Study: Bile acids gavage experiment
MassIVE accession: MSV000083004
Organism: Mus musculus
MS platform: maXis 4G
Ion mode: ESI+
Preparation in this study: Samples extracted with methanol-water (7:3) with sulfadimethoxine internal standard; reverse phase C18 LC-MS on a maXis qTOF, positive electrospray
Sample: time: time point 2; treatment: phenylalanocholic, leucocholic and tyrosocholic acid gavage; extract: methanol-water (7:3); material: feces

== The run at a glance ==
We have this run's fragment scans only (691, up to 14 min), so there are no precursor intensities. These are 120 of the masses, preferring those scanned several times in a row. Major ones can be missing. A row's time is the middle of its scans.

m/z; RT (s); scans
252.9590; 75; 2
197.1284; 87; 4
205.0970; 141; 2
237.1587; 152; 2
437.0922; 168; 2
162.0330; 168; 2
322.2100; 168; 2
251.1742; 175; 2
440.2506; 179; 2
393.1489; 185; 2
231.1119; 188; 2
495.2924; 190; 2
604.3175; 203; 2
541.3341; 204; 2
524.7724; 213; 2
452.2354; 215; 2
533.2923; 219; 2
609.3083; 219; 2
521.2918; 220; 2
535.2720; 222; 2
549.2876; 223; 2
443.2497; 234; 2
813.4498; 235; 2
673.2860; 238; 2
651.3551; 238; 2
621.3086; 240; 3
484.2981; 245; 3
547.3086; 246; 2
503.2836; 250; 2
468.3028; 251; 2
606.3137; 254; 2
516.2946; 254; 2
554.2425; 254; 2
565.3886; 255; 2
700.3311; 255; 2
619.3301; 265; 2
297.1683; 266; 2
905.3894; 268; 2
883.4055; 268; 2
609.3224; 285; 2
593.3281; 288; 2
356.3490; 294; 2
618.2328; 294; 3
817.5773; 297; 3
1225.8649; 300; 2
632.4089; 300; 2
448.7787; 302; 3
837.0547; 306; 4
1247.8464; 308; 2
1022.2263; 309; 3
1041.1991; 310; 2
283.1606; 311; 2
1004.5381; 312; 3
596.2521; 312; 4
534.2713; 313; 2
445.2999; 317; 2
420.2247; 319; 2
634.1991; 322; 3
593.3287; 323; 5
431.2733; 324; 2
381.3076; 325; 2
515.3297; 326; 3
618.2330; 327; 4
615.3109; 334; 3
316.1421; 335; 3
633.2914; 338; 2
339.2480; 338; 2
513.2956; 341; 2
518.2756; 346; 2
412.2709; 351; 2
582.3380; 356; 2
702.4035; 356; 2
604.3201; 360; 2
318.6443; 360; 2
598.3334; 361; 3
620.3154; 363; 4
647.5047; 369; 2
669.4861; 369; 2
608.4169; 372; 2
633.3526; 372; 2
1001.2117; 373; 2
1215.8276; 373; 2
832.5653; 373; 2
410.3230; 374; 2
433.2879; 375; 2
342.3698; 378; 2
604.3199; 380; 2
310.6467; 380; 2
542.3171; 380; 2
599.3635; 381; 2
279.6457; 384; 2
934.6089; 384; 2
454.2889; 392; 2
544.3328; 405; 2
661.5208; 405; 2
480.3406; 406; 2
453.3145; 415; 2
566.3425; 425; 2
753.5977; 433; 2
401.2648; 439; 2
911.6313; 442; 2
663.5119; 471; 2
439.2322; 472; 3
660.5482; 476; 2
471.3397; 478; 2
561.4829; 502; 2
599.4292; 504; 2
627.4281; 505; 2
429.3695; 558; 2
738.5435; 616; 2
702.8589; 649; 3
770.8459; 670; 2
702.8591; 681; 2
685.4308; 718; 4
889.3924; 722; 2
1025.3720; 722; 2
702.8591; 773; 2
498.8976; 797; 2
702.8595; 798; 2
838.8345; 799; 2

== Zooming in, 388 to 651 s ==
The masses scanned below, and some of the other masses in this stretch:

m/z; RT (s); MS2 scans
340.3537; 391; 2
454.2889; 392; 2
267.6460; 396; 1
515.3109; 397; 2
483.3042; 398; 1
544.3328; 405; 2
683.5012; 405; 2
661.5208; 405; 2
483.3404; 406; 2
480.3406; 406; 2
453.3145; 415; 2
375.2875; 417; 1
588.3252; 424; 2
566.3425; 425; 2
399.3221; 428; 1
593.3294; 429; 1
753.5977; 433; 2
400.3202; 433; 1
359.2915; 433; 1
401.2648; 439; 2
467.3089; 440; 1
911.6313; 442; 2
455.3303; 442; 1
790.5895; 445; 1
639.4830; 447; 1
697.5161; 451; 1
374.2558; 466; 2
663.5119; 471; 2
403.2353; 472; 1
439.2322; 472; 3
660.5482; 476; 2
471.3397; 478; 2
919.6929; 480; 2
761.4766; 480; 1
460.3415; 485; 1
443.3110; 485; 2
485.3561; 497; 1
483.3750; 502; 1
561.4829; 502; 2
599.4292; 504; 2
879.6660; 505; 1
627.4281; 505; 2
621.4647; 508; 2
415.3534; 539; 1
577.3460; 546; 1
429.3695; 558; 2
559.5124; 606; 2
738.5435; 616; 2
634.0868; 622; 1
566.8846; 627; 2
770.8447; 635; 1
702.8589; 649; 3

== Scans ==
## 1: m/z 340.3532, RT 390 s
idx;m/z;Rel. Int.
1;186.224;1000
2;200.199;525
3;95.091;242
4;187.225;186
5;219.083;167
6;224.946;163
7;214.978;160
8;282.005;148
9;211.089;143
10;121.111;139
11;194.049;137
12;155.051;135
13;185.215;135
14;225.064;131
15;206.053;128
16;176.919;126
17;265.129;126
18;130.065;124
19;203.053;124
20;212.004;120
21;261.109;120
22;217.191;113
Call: Best ion formula, uncertain: C22H46NO+. This scan alone may not settle the call.

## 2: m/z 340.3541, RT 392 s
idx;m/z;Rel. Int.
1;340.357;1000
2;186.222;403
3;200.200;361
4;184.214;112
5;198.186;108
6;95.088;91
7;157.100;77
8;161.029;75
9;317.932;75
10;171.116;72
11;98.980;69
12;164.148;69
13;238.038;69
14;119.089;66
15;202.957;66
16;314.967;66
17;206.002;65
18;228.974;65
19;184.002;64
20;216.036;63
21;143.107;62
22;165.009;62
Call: Best ion formula, uncertain: C22H46NO+.

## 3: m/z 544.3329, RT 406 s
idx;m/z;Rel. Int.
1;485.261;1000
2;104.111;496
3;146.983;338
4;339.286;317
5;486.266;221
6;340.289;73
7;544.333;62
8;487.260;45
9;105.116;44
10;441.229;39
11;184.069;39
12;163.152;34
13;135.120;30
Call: Ion C26H52NNaO7P+, likely [M+Na]+ of C26H52NO7P; structure open. Likely class: Glycerophospholipids.
Annotated peaks:
m/z 146.983 C4H4O4P+
m/z 339.286 C19H40NaO3+
m/z 485.261 C23H43NaO7P+
m/z 544.333 precursor

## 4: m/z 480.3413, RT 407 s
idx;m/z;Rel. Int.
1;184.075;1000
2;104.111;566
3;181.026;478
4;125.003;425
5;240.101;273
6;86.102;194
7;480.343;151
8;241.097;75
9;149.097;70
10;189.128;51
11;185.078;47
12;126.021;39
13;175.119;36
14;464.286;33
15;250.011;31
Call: Ion C24H51NO6P+, likely [M+H]+ of C24H50NO6P; structure open.

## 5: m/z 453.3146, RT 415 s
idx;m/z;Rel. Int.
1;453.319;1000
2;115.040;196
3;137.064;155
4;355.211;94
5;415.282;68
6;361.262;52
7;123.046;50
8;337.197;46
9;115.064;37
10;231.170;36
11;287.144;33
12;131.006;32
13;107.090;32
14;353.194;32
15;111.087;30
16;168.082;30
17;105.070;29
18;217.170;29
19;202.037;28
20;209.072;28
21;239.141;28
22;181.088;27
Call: Best ion formula, uncertain: C24H46NaO6+. This scan alone may not settle the call.

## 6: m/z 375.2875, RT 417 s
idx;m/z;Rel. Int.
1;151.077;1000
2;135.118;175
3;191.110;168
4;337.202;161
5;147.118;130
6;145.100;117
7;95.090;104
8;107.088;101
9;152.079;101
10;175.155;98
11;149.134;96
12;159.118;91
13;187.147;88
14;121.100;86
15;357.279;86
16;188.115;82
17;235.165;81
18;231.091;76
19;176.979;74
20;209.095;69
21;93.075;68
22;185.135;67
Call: The ion is C24H39O3+. Much of the strong signal is not assigned to this ion.

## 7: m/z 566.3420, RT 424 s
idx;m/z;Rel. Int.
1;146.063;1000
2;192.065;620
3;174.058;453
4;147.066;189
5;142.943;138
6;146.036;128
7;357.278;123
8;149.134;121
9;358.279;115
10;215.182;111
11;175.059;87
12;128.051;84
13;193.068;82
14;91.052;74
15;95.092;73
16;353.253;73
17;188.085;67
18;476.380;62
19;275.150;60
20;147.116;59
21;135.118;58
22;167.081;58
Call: Best ion formula, uncertain: C34H48NO6+. This scan alone may not settle the call. Much of the strong signal is not assigned to this ion.

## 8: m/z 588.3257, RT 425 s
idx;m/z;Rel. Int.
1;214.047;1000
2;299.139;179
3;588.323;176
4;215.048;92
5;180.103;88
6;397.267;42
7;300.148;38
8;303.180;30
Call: Ion C34H47NNaO6+, likely [M+Na]+ of C34H47NO6; structure open. Another ion of the same compound would help confirm this.
Annotated peaks:
m/z 180.103 C10H14NO2+
m/z 214.047 C10H9NNaO3+
m/z 299.139 C20H20NaO+

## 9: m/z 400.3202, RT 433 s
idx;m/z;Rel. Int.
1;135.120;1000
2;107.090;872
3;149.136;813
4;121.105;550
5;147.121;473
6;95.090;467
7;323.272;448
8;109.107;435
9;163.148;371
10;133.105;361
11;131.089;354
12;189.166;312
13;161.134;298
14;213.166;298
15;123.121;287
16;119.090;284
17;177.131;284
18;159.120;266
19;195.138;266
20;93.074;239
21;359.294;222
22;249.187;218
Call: Best ion formula, uncertain: C26H42NO2+. Another ion of the same compound would help confirm this. Much of the strong signal is not assigned to this ion.

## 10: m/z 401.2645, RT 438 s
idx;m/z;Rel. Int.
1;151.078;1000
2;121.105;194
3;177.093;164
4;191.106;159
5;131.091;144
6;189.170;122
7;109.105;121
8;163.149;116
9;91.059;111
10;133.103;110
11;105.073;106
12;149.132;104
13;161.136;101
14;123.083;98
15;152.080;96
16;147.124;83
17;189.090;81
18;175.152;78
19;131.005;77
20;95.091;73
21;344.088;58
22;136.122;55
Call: The ion is C25H37O4+. This scan alone may not settle the call. Much of the strong signal is not assigned to this ion.

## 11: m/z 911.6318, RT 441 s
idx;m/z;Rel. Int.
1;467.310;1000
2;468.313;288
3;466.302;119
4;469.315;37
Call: Best ion formula, uncertain: C56H88NaO8+.
Annotated peaks:
m/z 467.310 C28H44NaO4+

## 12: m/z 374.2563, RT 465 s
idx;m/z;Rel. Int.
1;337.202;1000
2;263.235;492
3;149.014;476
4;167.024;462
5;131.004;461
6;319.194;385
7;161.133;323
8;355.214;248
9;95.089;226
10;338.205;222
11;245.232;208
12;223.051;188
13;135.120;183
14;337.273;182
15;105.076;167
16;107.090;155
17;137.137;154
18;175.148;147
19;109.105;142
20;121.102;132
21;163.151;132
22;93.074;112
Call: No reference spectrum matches. No formula scored well. Low-mass fragments fit 161.133 C12H17+, 121.102 C9H13+.

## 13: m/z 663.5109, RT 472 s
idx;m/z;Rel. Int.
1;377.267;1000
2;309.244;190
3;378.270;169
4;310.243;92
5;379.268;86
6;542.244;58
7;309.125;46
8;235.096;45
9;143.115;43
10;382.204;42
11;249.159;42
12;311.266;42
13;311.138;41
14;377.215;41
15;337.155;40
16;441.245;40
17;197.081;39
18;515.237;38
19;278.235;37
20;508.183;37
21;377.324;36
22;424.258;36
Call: Best ion formula, uncertain: C38H72NaO7+.
Annotated peaks:
m/z 309.244 C19H33O3+
m/z 377.267 C21H38NaO4+
m/z 379.268 C19H39O7+

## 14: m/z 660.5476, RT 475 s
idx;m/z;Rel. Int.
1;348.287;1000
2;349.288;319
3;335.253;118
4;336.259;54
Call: Best ion formula, uncertain: C41H74NO5+.

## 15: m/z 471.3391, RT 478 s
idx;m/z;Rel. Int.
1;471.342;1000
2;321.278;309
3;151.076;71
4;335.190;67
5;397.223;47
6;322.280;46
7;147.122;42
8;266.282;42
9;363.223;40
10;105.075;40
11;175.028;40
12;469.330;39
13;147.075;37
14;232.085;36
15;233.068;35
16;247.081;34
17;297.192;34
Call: Best ion formula, uncertain: C28H48NaO4+. This scan alone may not settle the call.

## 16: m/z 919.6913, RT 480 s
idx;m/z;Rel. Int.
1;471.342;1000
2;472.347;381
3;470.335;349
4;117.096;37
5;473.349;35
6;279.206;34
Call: Best ion formula, uncertain: C56H96NaO8+.
Annotated peaks:
m/z 470.335 C28H47NaO4+•
m/z 471.342 C28H48NaO4+

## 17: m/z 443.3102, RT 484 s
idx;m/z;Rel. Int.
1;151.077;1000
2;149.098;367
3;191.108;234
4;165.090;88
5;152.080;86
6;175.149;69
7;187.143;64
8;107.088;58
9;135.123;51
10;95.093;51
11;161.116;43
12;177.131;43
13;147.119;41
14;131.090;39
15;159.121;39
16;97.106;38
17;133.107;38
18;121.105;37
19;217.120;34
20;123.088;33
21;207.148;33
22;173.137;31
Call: Best ion formula, uncertain: C28H43O4+. This scan alone may not settle the call. Much of the strong signal is not assigned to this ion.

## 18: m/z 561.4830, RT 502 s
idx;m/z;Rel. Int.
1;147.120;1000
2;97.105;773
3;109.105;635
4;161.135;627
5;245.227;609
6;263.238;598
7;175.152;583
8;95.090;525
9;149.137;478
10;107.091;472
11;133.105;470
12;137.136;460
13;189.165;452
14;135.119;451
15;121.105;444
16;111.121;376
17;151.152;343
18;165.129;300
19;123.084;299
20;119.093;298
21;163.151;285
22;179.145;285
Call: The ion is C36H65O4+. This scan alone may not settle the call. Much of the strong signal is not assigned to this ion.

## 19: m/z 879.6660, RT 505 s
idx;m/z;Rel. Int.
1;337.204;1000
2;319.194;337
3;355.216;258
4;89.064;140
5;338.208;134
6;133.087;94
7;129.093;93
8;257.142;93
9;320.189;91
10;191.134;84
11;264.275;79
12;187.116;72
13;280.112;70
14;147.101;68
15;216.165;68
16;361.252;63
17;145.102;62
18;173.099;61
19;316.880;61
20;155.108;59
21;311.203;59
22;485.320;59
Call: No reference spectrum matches. No formula scored well. Low-mass fragments fit 155.108 C9H15O2+, 145.102 C11H13+.

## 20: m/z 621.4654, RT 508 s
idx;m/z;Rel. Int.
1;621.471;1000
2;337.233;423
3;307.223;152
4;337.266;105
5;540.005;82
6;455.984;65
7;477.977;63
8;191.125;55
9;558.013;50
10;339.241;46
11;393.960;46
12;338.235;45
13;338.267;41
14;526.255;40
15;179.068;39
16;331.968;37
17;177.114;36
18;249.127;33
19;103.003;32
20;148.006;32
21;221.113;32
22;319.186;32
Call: Best ion formula, uncertain: C35H66NaO7+.

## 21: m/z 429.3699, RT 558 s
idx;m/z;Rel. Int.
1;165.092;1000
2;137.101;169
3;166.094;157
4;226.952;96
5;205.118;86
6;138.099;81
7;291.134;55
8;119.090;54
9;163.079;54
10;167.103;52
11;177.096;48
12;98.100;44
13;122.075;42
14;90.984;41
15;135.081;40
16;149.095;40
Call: Ion C29H49O2+, likely [M+H]+ of C29H48O2; structure open. Likely class: Prenol lipids. This scan alone may not settle the call.
Candidates, with the chance of each:
Cc1c(C)c2c(c(C)c1O)CCC(C)(C=CCC(C)CCCC(C)CCCC(C)C)O2 as [M+H]+ (0.11)
Cc1c(C)c2c(c(C)c1O)CCC(C)(CCCC(C)CCCC(C)CCCC(C)(C)O)O2 as [M+H-H2O]+ (0.06)
13-hydroxy-alpha-tocopherol, Cc1c(C)c2c(c(C)c1O)CCC(C)(CCCC(C)CCCC(C)CCCC(C)CO)O2 as [M+H-H2O]+ (0.03)
none of these (0.80)
Annotated peaks:
m/z 135.081 C9H11O+
m/z 165.092 C10H13O2+

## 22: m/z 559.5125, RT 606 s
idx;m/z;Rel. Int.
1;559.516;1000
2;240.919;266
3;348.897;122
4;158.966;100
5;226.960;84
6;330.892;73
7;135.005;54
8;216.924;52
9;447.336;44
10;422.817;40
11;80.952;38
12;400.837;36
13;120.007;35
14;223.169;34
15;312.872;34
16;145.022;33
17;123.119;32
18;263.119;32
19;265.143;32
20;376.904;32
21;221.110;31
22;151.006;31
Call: The ion is C34H68N2NaO2+. Another ion of the same compound would help confirm this.

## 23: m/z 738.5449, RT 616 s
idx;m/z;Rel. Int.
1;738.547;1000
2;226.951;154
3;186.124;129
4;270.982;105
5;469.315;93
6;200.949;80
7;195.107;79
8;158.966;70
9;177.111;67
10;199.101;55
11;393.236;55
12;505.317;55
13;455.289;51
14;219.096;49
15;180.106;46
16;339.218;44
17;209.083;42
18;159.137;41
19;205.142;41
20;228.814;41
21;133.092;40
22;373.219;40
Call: The ion is C40H77NNaO9+. Another ion of the same compound would help confirm this.

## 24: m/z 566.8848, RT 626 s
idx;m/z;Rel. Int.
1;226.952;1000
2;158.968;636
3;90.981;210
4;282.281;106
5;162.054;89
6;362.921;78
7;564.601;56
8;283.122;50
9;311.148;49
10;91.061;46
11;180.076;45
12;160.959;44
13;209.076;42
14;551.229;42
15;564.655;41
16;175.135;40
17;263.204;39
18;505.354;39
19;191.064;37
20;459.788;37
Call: Reads as salt cluster ion.

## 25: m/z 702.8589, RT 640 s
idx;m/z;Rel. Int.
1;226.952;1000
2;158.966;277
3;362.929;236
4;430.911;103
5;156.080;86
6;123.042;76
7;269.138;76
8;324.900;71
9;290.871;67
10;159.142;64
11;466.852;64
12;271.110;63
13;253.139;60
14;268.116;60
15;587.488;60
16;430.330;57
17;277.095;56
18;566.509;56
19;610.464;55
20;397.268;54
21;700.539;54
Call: Reads as salt cluster ion. This scan alone may not settle the call.

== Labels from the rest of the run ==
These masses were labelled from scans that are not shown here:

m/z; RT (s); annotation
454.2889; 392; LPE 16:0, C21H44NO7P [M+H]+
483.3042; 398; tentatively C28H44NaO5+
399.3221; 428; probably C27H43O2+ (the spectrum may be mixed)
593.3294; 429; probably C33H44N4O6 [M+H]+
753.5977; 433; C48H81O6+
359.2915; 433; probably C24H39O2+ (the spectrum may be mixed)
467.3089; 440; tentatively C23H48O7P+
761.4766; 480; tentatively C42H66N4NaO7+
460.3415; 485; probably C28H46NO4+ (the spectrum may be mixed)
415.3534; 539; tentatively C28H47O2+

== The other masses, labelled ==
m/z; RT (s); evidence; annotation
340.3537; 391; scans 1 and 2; tentatively C22H46NO+
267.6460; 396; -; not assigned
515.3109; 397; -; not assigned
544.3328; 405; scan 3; probably C26H52NO7P [M+Na]+
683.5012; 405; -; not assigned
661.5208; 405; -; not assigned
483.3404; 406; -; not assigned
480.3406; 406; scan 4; probably C24H50NO6P [M+H]+
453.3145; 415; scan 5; tentatively C24H46NaO6+
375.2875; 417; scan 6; probably C24H39O3+ (the spectrum may be mixed)
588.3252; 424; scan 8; probably C34H47NO6 [M+Na]+
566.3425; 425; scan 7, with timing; probably [M+H]+ of the molecule that gives 588.3252 (C34H47NO6)
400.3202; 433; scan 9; tentatively C26H42NO2+ (the spectrum may be mixed)
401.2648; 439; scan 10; probably C25H37O4+ (the spectrum may be mixed)
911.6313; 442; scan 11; tentatively C56H88NaO8+
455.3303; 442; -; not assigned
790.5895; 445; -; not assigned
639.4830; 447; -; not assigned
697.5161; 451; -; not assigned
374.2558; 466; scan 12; not assigned
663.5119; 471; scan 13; tentatively C38H72NaO7+
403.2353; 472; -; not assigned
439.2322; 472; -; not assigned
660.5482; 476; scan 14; tentatively C41H74NO5+
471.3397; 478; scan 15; tentatively C28H48NaO4+
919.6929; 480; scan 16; tentatively C56H96NaO8+
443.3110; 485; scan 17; tentatively C28H43O4+ (the spectrum may be mixed)
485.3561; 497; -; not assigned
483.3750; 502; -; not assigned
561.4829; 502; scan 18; probably C36H65O4+ (the spectrum may be mixed)
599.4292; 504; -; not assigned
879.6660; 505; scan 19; not assigned
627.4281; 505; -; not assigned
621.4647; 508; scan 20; tentatively C35H66NaO7+
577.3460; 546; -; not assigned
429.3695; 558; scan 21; probably C29H48O2 [M+H]+
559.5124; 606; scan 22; probably C34H68N2NaO2+
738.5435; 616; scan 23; probably C40H77NNaO9+
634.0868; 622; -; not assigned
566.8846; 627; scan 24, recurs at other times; probably a salt cluster ion (perhaps background, or a peak's tail)
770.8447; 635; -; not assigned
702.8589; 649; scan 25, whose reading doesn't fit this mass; not assigned

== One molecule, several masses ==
- At 424 s, 2 masses probably come from one molecule, C34H47NO6: 588.3252 [M+Na]+ and 566.3425 [M+H]+.